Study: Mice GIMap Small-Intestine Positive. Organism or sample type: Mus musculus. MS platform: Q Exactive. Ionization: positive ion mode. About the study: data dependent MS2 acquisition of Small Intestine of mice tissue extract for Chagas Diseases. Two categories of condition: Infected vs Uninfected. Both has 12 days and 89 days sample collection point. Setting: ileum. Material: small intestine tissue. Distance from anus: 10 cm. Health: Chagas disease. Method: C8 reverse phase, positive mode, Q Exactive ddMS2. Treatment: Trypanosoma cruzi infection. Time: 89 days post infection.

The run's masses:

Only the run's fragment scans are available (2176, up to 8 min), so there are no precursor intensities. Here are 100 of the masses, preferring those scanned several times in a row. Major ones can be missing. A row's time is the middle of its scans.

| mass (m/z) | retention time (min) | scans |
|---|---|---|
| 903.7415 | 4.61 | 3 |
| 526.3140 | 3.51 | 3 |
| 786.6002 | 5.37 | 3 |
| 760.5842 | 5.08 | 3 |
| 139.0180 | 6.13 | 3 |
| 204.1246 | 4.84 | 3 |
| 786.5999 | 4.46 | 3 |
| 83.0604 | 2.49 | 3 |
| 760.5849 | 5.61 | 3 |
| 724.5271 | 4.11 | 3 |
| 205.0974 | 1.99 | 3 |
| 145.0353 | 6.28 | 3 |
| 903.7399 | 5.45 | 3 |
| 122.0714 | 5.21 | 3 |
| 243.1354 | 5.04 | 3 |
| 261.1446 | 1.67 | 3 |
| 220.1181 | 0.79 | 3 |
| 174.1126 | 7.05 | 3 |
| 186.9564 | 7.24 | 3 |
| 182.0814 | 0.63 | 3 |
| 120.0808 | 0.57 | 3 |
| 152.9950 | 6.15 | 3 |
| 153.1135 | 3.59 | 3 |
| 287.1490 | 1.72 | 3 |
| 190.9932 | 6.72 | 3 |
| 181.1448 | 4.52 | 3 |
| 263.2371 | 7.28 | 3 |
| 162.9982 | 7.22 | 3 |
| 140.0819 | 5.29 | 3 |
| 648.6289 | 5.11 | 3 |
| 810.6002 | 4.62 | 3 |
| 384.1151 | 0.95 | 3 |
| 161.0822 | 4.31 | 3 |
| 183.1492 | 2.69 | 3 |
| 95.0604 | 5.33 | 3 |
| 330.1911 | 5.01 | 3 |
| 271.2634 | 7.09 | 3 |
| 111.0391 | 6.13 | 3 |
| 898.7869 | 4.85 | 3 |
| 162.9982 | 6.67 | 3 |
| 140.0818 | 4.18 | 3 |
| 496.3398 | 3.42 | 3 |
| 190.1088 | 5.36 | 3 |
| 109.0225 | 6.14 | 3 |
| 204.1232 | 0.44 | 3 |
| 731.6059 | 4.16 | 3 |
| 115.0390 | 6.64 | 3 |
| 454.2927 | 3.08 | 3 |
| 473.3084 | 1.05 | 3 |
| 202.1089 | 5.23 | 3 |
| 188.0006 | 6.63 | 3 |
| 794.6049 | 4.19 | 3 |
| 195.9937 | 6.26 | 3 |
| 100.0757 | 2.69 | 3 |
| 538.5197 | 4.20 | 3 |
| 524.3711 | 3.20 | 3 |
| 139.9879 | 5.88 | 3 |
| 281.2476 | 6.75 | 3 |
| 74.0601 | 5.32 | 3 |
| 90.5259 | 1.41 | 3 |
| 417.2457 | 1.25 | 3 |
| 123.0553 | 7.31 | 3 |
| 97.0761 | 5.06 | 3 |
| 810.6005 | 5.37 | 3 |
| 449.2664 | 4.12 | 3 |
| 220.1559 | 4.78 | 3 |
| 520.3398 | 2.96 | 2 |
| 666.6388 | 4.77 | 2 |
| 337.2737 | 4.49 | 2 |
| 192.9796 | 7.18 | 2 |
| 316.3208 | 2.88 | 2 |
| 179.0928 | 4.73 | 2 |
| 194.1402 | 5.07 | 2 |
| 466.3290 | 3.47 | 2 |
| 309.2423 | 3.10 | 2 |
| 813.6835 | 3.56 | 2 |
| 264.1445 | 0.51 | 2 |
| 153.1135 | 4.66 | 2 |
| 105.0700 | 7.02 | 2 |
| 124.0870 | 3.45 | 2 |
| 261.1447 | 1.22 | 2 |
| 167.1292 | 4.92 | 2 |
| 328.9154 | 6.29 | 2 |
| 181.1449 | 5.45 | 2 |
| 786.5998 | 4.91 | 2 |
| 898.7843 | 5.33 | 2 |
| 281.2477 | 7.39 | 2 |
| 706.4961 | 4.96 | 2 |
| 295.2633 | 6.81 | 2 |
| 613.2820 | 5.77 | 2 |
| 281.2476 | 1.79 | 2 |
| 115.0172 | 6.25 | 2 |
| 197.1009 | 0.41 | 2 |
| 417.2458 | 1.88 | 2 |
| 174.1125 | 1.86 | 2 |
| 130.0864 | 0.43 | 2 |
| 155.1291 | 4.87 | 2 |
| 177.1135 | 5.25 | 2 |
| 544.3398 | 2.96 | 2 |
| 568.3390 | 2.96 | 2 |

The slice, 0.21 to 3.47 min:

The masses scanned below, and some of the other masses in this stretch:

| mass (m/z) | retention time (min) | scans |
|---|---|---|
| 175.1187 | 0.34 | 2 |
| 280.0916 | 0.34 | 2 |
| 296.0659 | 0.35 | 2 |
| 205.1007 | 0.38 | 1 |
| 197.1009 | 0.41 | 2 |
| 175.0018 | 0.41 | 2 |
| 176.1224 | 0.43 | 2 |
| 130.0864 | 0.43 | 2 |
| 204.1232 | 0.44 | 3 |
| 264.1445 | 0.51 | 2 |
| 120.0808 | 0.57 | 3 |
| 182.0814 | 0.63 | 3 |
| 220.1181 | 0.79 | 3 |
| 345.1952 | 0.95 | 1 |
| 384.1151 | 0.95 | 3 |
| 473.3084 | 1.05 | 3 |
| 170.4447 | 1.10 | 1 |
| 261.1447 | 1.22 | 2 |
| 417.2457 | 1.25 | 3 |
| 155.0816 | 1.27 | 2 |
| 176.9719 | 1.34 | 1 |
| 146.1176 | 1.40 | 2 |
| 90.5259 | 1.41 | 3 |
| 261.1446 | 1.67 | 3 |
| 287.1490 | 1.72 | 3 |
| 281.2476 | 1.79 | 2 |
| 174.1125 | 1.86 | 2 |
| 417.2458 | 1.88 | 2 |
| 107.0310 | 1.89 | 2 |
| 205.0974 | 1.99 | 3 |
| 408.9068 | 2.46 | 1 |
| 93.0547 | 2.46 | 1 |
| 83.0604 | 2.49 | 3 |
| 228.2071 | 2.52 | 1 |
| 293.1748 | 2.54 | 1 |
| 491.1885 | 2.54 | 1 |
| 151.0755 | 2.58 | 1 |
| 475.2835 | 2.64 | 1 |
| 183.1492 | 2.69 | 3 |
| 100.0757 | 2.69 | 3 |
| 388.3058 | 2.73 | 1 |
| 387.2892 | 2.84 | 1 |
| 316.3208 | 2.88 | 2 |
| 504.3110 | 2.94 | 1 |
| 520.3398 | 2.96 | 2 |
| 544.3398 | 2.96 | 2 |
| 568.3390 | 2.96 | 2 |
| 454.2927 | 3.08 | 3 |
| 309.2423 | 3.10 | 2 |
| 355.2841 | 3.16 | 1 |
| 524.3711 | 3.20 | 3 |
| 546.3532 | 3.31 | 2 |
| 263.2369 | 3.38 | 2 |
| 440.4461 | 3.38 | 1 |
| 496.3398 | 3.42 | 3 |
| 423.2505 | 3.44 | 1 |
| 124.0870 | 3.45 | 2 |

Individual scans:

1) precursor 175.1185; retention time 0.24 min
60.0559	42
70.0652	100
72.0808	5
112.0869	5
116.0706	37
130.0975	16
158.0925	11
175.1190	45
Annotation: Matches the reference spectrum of Arginine. Formula C6H14N4O2, ion [M+H]+, structure N=C(N)NCCCC(N)C(=O)O. Compound class: Organic acids and derivatives > Carboxylic acids and derivatives.
Fragment ions:
- 70.0652 C4H8N+
- 72.0808 C4H10N+
- 112.0869 C5H10N3+ (loss of CH5NO2)
- 116.0706 C5H10NO2+ from *CCCC(N)C(=O)O
- 130.0975 C5H12N3O+ (loss of CH3NO)
- 158.0925 C6H12N3O2+ (loss of NH3)
- 175.1190 C6H15N4O2+ precursor

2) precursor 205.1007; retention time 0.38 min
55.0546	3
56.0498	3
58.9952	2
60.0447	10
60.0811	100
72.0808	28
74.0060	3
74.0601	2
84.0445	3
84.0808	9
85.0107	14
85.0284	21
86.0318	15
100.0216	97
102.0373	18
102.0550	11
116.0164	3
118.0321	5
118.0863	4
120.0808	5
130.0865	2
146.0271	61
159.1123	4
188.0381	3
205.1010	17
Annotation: Best ion formula, uncertain: C8H17N2O2S+. Likely class: Carboxylic acids and derivatives.
Chance of each structure for C8H17N2O2S [M]+:
- C[N+](C)(C)CC1NC(C(=O)O)CS1 (in silico), p=17%
- none of these, p=83%
Fragment ions:
- 60.0447 C2H6NO+
- 60.0811 C3H10N+
- 72.0808 C4H10N+
- 84.0808 C5H10N+
- 85.0107 C4H5S+
- 85.0284 C4H5O2+
- 100.0216 C4H6NS+
- 102.0373 C4H8NS+
- 102.0550 C4H8NO2+
- 118.0321 C4H8NOS+ (loss of C4H9NO)
- 118.0863 C5H12NO2+ (loss of C3H5NS)
- 120.0808 C8H10N+
- 146.0271 C5H8NO2S+ (loss of C3H9N)
- 205.1010 C8H17N2O2S+ precursor

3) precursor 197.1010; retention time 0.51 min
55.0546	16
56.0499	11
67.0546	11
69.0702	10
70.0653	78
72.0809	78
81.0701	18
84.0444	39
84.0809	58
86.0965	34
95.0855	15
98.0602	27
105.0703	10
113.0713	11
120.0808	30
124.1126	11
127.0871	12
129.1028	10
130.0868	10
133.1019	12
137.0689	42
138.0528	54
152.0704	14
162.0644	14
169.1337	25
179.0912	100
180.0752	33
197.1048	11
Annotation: This mass peaks at the same time as that of scan 1, and together they fit one molecule, C6H14N4O2, as [M+H]+ there and [M+Na]+ here. The ion is then C6H14N4NaO2+.
Chance of each structure for C6H14N4O2 [M+Na]+:
- Arginine, NC(N)=NCCCC(N)C(=O)O, p=43%
- none of these, p=57%
Fragment ions:
- 55.0546 C4H7+
- 56.0499 C3H6N+
- 70.0653 C4H8N+
- 72.0809 C4H10N+
- 84.0444 C4H6NO+
- 84.0809 C5H10N+
- 86.0965 C5H12N+
- 98.0602 C5H8NO+ (loss of CH6N3NaO)
- 113.0713 C5H9N2O+ (loss of CH5N2NaO)
- 127.0871 C6H11N2O+ (loss of H3N2NaO)
- 129.1028 C6H13N2O+ (loss of HN2NaO)
- 137.0689 C5H10N2NaO+ (loss of CH4N2O)
- 138.0528 C5H9NNaO2+ (loss of CH5N3)
- 179.0912 C6H12N4NaO+ (loss of H2O)
- 180.0752 C6H11N3NaO2+ (loss of NH3)

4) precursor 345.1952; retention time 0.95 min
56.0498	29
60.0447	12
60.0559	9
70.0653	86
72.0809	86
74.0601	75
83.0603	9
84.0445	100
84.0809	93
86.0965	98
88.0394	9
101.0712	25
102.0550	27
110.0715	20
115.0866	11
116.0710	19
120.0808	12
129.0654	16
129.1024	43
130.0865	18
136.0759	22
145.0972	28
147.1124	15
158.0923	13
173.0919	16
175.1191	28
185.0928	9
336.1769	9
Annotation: Ranked ion formulas (unconfirmed): C15H29N4O3S+ 0.51. Top candidate: [M+H]+ of C15H28N4O3S. If C15H29N4O3S+: fragment formulas: 185.0928 C8H13N2O3+, 175.1191 C6H15N4O2+, 173.0919 C7H13N2O3+, 158.0923 C6H12N3O2+, 147.1124 C6H15N2O2+, 145.0972 C6H13N2O2+, 136.0759 C8H10NO+, 130.0865 C6H12NO2+, 129.1024 C6H13N2O+, 129.0654 C5H9N2O2+, 120.0808 C8H10N+, 116.0710 C5H10NO2+, 115.0866 C5H11N2O+, 110.0715 C5H8N3+, 102.0550 C4H8NO2+, 101.0712 C4H9N2O+, 88.0394 C3H6NO2+, 86.0965 C5H12N+, 84.0809 C5H10N+, 84.0445 C4H6NO+, 83.0603 C4H7N2+, 74.0601 C3H8NO+, 72.0809 C4H10N+, 70.0653 C4H8N+, 60.0447 C2H6NO+, 56.0498 C3H6N+.

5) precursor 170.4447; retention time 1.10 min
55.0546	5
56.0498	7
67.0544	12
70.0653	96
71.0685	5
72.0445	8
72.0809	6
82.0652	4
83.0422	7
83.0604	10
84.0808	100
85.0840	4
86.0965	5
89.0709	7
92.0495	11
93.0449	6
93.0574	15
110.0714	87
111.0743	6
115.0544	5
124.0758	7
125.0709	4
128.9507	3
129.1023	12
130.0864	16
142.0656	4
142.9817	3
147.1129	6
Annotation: No confident match or formula.

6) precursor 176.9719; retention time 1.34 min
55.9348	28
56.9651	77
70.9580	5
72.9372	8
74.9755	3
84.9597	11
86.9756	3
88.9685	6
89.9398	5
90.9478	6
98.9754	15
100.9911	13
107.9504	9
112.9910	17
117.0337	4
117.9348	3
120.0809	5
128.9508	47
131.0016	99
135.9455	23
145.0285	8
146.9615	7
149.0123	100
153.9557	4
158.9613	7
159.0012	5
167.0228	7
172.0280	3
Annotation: Reads as inorganic or metal-containing ion.

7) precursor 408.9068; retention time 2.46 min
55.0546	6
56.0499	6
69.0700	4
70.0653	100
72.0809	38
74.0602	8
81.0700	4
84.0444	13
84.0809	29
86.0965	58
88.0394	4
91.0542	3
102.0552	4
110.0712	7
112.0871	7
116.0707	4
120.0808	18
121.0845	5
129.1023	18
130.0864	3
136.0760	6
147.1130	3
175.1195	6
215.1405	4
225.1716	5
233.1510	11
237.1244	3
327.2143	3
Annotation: Fragments with one fitting formula: 136.0760 C8H10NO+, 129.1023 C6H13N2O+, 120.0808 C8H10N+, 112.0871 C5H10N3+, 110.0712 C5H8N3+, 86.0965 C5H12N+, 84.0809 C5H10N+, 84.0444 C4H6NO+, 74.0602 C3H8NO+, 72.0809 C4H10N+, 70.0653 C4H8N+, 56.0499 C3H6N+, 55.0546 C4H7+. Commonly read as 120.0808 (phenylalanine immonium), 86.0965 (leucine or isoleucine immonium), 84.0809 (lysine or pipecolate immonium), though other structures fit.

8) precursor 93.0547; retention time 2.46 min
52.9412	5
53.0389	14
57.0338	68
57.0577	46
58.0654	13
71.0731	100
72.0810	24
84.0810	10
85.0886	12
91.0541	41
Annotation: Losses from the precursor: 2 H2O to 57.0338. Fragments with one fitting formula: 58.0654 C3H8N+.

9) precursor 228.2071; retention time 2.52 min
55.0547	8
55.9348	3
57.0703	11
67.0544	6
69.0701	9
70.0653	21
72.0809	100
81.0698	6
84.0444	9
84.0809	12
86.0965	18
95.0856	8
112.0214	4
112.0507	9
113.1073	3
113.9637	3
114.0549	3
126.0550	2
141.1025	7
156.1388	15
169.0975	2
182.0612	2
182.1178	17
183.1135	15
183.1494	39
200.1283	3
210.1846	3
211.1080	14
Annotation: Ion formula C12H26N3O+; adduct and structure open.
Fragment ions:
- 55.0547 C4H7+
- 57.0703 C4H9+
- 67.0544 C5H7+
- 69.0701 C5H9+
- 70.0653 C4H8N+
- 72.0809 C4H10N+
- 81.0698 C6H9+
- 84.0444 C4H6NO+
- 84.0809 C5H10N+
- 86.0965 C5H12N+
- 95.0856 C7H11+
- 141.1025 C7H13N2O+ (loss of C5H13N)
- 156.1388 C9H18NO+ (loss of C3H8N2)
- 183.1494 C10H19N2O+ (loss of C2H7N)

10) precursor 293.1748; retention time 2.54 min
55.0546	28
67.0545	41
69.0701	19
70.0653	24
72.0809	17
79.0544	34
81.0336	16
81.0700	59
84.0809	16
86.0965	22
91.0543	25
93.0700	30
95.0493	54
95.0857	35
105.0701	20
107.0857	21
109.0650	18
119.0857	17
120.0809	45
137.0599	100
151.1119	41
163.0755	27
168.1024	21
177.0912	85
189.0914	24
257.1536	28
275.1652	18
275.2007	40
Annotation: C17H25O4+ fits the precursor's mass; [M+H]+ of C17H24O4. Structure not assigned.
Fragment ions:
- 55.0546 C4H7+
- 67.0545 C5H7+
- 69.0701 C5H9+
- 79.0544 C6H7+
- 81.0336 C5H5O+
- 81.0700 C6H9+
- 91.0543 C7H7+
- 93.0700 C7H9+
- 95.0493 C6H7O+
- 95.0857 C7H11+
- 105.0701 C8H9+
- 107.0857 C8H11+
- 109.0650 C7H9O+
- 119.0857 C9H11+
- 137.0599 C8H9O2+
- 151.1119 C10H15O+
- 163.0755 C10H11O2+
- 177.0912 C11H13O2+
- 189.0914 C12H13O2+
- 257.1536 C17H21O2+ (loss of 2 H2O)
- 275.1652 C17H23O3+ (loss of H2O)

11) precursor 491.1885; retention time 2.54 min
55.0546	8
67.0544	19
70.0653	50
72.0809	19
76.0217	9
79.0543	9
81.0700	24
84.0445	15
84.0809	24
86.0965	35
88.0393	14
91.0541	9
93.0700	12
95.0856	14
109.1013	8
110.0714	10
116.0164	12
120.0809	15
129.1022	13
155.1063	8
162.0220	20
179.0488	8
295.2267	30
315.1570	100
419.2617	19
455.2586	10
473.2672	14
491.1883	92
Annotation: Losses from the precursor: C6H8O6 to 315.1570. Fragments with one fitting formula: 155.1063 C9H15O2+, 129.1022 C6H13N2O+, 120.0809 C8H10N+, 110.0714 C5H8N3+, 109.1013 C8H13+, 95.0856 C7H11+, 93.0700 C7H9+, 91.0541 C7H7+, 88.0393 C3H6NO2+, 86.0965 C5H12N+, 84.0809 C5H10N+, 84.0445 C4H6NO+, 81.0700 C6H9+, 79.0543 C6H7+, 72.0809 C4H10N+, 70.0653 C4H8N+, 67.0544 C5H7+, 55.0546 C4H7+. Commonly read as 86.0965 (leucine or isoleucine immonium), 84.0809 (lysine or pipecolate immonium), 70.0653 (proline immonium), though other structures fit.

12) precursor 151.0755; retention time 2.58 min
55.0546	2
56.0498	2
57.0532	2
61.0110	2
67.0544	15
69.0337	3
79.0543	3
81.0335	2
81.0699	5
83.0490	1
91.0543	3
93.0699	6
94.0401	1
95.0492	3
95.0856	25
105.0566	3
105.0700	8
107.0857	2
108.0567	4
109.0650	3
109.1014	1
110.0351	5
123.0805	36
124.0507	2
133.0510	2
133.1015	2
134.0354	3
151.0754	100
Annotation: Ion formula C9H11O2+; adduct and structure open.
Chance of each structure for C9H10O2 [M+H]+:
- 2-Ethyl-4-(2-furanyl)-2-propenal, CCC(C=O)=Cc1ccco1, p=12%
- 2-methyl-3-(3-methylfuran-2-yl)prop-2-enal, CC(C=O)=Cc1occc1C, p=6%
- none of these, p=82%
Fragment ions:
- 55.0546 C4H7+ (loss of C5H4O2)
- 67.0544 C5H7+ (loss of C4H4O2)
- 69.0337 C4H5O+ (loss of C5H6O)
- 79.0543 C6H7+ (loss of C3H4O2)
- 81.0335 C5H5O+ (loss of C4H6O)
- 81.0699 C6H9+ (loss of C3H2O2)
- 91.0543 C7H7+ (loss of C2H4O2)
- 93.0699 C7H9+ (loss of C2H2O2)
- 95.0492 C6H7O+ (loss of C3H4O)
- 95.0856 C7H11+ (loss of C2O2)
- 105.0700 C8H9+ (loss of CH2O2)
- 107.0857 C8H11+ (loss of CO2)
- 108.0567 C7H8O+•
- 109.0650 C7H9O+ (loss of C2H2O)
- 123.0805 C8H11O+ (loss of CO)
- 151.0754 C9H11O2+ precursor

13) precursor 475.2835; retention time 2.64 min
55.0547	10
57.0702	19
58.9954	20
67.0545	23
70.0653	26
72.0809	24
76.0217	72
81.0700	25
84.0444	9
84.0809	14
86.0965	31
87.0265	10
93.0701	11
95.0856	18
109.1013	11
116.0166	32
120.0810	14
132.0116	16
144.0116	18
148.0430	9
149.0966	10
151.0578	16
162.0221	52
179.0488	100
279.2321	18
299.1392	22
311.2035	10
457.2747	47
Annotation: Best ion formula, uncertain: C23H43N2O6S+. Likely class: Carboxylic acids and derivatives.
Fragment ions:
- 55.0547 C4H7+
- 57.0702 C4H9+
- 58.9954 C2H3S+
- 67.0545 C5H7+
- 70.0653 C4H8N+
- 72.0809 C4H10N+
- 76.0217 C2H6NS+
- 81.0700 C6H9+
- 84.0444 C4H6NO+
- 84.0809 C5H10N+
- 86.0965 C5H12N+
- 87.0265 C4H7S+
- 93.0701 C7H9+
- 95.0856 C7H11+
- 109.1013 C8H13+
- 116.0166 C4H6NOS+
- 120.0810 C8H10N+
- 132.0116 C4H6NO2S+
- 144.0116 C5H6NO2S+
- 148.0430 C5H10NO2S+
- 149.0966 C10H13O+
- 151.0578 C9H11S+
- 162.0221 C5H8NO3S+
- 279.2321 C18H31O2+
- 311.2035 C18H31O2S+
- 457.2747 C23H41N2O5S+ (loss of H2O)

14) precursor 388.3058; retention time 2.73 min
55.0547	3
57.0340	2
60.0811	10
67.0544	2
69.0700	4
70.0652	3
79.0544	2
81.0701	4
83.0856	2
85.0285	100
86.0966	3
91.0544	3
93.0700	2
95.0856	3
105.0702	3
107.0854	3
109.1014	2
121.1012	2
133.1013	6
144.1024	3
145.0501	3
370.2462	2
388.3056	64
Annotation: [M+H]+ of CAR 14:0;O, C21H41NO5 (rule-based lipid annotation). The places of the oxygens and of any double bond are not determined.
Fragment ions:
- 60.0811 C3H10N+
- 81.0701 C6H9+
- 85.0285 C4H5O2+
- 133.1013 C10H13+
- 388.3056 C21H42NO5+ precursor

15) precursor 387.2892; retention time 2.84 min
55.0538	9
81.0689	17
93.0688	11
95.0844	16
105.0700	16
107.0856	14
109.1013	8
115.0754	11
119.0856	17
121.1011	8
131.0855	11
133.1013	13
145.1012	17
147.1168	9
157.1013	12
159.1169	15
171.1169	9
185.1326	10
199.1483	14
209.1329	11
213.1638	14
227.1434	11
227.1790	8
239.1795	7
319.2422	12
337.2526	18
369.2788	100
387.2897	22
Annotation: C25H42O5, seen as [M+H-2H2O]+; assigned to Cholic Acid, Methyl Ester, COC(=O)CCC(C)C1CCC2C3C(O)CC4CC(O)CCC4(C)C3CC(O)C12C. Likely class: Steroids and steroid derivatives.
Chance of each structure for C25H42O5 [M+H-2H2O]+:
- Cholic Acid, Methyl Ester, COC(=O)CCC(C)C1CCC2C3C(O)CC4CC(O)CCC4(C)C3CC(O)C12C, p=94%
- none of these, p=6%
Fragment ions:
- 55.0538 C4H7+
- 81.0689 C6H9+
- 105.0700 C8H9+
- 107.0856 C8H11+
- 109.1013 C8H13+
- 115.0754 C6H11O2+ from *C(C)CCC(=O)OC
- 119.0856 C9H11+
- 121.1011 C9H13+
- 131.0855 C10H11+
- 133.1013 C10H13+
- 145.1012 C11H13+
- 147.1168 C11H15+
- 157.1013 C12H13+
- 159.1169 C12H15+
- 171.1169 C13H15+
- 185.1326 C14H17+
- 199.1483 C15H19+
- 209.1329 C16H17+
- 213.1638 C16H21+
- 227.1434 C16H19O+
- 227.1790 C17H23+
- 239.1795 C18H23+
- 319.2422 C24H31+
- 337.2526 C24H33O+
- 369.2788 C25H37O2+ (loss of H2O)
- 387.2897 C25H39O3+ precursor

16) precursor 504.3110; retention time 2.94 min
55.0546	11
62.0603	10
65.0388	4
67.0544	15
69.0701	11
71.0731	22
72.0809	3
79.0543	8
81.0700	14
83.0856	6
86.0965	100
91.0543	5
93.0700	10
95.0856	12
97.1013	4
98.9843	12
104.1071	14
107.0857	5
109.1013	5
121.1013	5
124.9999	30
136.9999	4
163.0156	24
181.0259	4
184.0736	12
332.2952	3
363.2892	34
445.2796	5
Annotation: Ion formula C25H47NO7P+; adduct and structure open. Likely class: Glycerophospholipids.
Fragment ions:
- 55.0546 C4H7+
- 62.0603 C2H8NO+
- 67.0544 C5H7+
- 69.0701 C5H9+
- 79.0543 C6H7+
- 81.0700 C6H9+
- 83.0856 C6H11+
- 86.0965 C5H12N+
- 91.0543 C7H7+
- 93.0700 C7H9+
- 95.0856 C7H11+
- 98.9843 H4O4P+
- 104.1071 C5H14NO+
- 107.0857 C8H11+
- 109.1013 C8H13+
- 121.1013 C9H13+
- 124.9999 C2H6O4P+
- 136.9999 C3H6O4P+
- 163.0156 C5H8O4P+
- 184.0736 C5H15NO4P+
- 363.2892 C23H39O3+

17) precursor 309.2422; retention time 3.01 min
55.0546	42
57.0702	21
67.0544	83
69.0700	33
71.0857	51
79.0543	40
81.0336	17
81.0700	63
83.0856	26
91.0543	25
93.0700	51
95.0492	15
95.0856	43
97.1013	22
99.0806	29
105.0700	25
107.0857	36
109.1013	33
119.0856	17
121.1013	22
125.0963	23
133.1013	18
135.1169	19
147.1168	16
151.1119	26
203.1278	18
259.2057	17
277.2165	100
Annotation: Ion formula C19H33O3+; adduct and structure open. Likely class: Fatty Acyls.
Fragment ions:
- 55.0546 C4H7+
- 57.0702 C4H9+
- 67.0544 C5H7+
- 69.0700 C5H9+
- 71.0857 C5H11+
- 79.0543 C6H7+
- 81.0336 C5H5O+
- 81.0700 C6H9+
- 83.0856 C6H11+
- 91.0543 C7H7+
- 93.0700 C7H9+
- 95.0492 C6H7O+
- 95.0856 C7H11+
- 97.1013 C7H13+
- 99.0806 C6H11O+
- 105.0700 C8H9+
- 107.0857 C8H11+
- 109.1013 C8H13+
- 119.0856 C9H11+
- 121.1013 C9H13+
- 125.0963 C8H13O+
- 133.1013 C10H13+
- 135.1169 C10H15+
- 147.1168 C11H15+
- 151.1119 C10H15O+
- 259.2057 C18H27O+
- 277.2165 C18H29O2+ (loss of CH4O)

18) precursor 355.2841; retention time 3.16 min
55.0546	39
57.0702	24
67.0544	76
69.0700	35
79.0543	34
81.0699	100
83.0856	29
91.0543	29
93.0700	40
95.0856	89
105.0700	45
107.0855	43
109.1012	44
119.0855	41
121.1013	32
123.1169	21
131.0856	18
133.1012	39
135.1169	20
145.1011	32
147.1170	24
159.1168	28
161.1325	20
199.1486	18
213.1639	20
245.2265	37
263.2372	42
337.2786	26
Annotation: Ion formula C21H39O4+; adduct and structure open.
Fragment ions:
- 55.0546 C4H7+
- 57.0702 C4H9+
- 67.0544 C5H7+
- 69.0700 C5H9+
- 79.0543 C6H7+
- 81.0699 C6H9+
- 83.0856 C6H11+
- 91.0543 C7H7+
- 93.0700 C7H9+
- 95.0856 C7H11+
- 105.0700 C8H9+
- 107.0855 C8H11+
- 109.1012 C8H13+
- 119.0855 C9H11+
- 121.1013 C9H13+
- 123.1169 C9H15+
- 131.0856 C10H11+
- 133.1012 C10H13+
- 135.1169 C10H15+
- 145.1011 C11H13+
- 147.1170 C11H15+
- 159.1168 C12H15+
- 161.1325 C12H17+
- 245.2265 C18H29+
- 263.2372 C18H31O+ (loss of C3H8O3)

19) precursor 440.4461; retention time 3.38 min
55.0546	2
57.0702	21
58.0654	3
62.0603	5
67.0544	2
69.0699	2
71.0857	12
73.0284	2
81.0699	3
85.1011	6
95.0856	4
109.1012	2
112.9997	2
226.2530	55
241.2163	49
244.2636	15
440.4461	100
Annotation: C28H58NO2+; most likely C28H57NO2 as [M+H]+. No structure assigned. Likely class: Fatty Acyls.
Fragment ions:
- 57.0702 C4H9+
- 58.0654 C3H8N+
- 62.0603 C2H8NO+
- 67.0544 C5H7+
- 71.0857 C5H11+
- 81.0699 C6H9+
- 85.1011 C6H13+
- 95.0856 C7H11+
- 226.2530 C15H32N+
- 241.2163 C15H29O2+
- 244.2636 C15H34NO+
- 440.4461 C28H58NO2+ precursor

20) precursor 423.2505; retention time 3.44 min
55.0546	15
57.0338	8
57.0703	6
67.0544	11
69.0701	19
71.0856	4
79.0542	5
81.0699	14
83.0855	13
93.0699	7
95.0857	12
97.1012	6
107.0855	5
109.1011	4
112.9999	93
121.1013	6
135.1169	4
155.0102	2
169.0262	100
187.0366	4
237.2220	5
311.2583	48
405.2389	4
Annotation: C20H40O7P+; most likely C20H39O7P as [M+H]+. No structure assigned. Likely class: Glycerophospholipids.
Chance of each structure for C20H39O7P [M+H]+:
- CCCCCCC=CCCCCCCCC(=O)OCC(O)COP(=O)(O)OC (in silico), p=18%
- none of these, p=82%
Fragment ions:
- 55.0546 C4H7+
- 57.0338 C3H5O+
- 57.0703 C4H9+
- 67.0544 C5H7+
- 69.0701 C5H9+
- 71.0856 C5H11+
- 79.0542 C6H7+
- 81.0699 C6H9+
- 83.0855 C6H11+
- 93.0699 C7H9+
- 95.0857 C7H11+
- 97.1012 C7H13+
- 107.0855 C8H11+
- 109.1011 C8H13+
- 112.9999 CH6O4P+
- 121.1013 C9H13+
- 135.1169 C10H15+
- 169.0262 C4H10O5P+
- 187.0366 C4H12O6P+
- 237.2220 C16H29O+
- 311.2583 C19H35O3+

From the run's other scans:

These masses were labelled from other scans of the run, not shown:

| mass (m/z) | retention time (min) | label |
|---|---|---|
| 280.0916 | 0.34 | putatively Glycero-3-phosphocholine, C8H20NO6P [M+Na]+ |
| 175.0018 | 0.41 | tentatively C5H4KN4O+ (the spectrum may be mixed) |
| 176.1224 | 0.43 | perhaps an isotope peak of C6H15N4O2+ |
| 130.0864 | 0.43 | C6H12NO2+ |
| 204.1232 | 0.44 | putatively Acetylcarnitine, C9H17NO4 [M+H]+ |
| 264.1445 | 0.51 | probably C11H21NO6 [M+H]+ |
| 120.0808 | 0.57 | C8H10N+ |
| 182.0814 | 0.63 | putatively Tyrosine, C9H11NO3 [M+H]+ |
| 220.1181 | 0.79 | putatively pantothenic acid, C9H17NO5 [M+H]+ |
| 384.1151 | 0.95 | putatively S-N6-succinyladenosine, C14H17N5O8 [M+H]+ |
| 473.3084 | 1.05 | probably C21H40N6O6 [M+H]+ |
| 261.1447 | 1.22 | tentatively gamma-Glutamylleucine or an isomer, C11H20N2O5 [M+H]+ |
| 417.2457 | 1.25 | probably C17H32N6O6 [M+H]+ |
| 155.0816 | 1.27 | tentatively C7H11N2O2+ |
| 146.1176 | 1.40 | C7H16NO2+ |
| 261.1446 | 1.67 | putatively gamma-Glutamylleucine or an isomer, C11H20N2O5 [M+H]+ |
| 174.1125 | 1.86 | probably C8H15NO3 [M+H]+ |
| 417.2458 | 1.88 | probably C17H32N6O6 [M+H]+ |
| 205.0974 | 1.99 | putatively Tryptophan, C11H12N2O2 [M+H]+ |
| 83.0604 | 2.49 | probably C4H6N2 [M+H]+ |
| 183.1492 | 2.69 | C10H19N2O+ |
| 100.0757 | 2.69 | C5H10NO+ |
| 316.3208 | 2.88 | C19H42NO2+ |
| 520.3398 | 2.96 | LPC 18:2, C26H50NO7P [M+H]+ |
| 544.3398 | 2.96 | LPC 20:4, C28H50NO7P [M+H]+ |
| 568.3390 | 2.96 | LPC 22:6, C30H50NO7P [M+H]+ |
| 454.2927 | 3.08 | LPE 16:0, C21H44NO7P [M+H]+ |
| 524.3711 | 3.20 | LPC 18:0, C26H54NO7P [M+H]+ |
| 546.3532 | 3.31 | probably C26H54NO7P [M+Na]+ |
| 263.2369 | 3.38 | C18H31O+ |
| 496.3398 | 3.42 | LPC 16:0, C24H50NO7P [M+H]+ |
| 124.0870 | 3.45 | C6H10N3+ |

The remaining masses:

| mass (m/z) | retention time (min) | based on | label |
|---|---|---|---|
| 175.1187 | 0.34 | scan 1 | putatively Arginine, C6H14N4O2 [M+H]+ |
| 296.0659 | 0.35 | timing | probably [M+K]+ of the molecule that gives 280.0916 (putatively Glycero-3-phosphocholine) |
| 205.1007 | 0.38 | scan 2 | tentatively C8H17N2O2S+ |
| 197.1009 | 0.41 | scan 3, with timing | probably [M+Na]+ of the molecule that gives 175.1187 (putatively Arginine) |
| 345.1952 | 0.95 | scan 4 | unknown |
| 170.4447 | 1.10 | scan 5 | unknown |
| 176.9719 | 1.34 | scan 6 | probably an inorganic or metal-containing ion |
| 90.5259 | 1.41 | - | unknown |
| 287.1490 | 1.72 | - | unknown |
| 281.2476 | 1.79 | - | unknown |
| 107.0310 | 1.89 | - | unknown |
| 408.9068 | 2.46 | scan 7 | unknown |
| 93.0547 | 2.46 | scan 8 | unknown |
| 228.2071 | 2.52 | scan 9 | C12H26N3O+ |
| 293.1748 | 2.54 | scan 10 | probably C17H24O4 [M+H]+ |
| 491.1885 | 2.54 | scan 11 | unknown |
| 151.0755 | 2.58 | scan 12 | C9H11O2+ |
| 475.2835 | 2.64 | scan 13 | tentatively C23H43N2O6S+ |
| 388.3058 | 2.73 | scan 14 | CAR 14:0;O, C21H41NO5 [M+H]+ |
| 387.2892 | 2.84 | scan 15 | Cholic Acid, Methyl Ester, C25H42O5 [M+H-2H2O]+ |
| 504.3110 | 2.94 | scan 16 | C25H47NO7P+ |
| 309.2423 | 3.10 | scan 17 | C19H33O3+ |
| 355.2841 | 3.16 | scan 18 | C21H39O4+ |
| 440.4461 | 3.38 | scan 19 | probably C28H57NO2 [M+H]+ |
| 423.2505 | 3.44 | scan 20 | probably C20H39O7P [M+H]+ |

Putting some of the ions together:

- At 0.34 min, 2 masses probably come from one molecule, putatively Arginine (C6H14N4O2): 175.1187 [M+H]+ and 197.1009 [M+Na]+.
- At 0.34 min, 2 masses probably come from one molecule, putatively Glycero-3-phosphocholine (C8H20NO6P): 280.0916 [M+Na]+ and 296.0659 [M+K]+.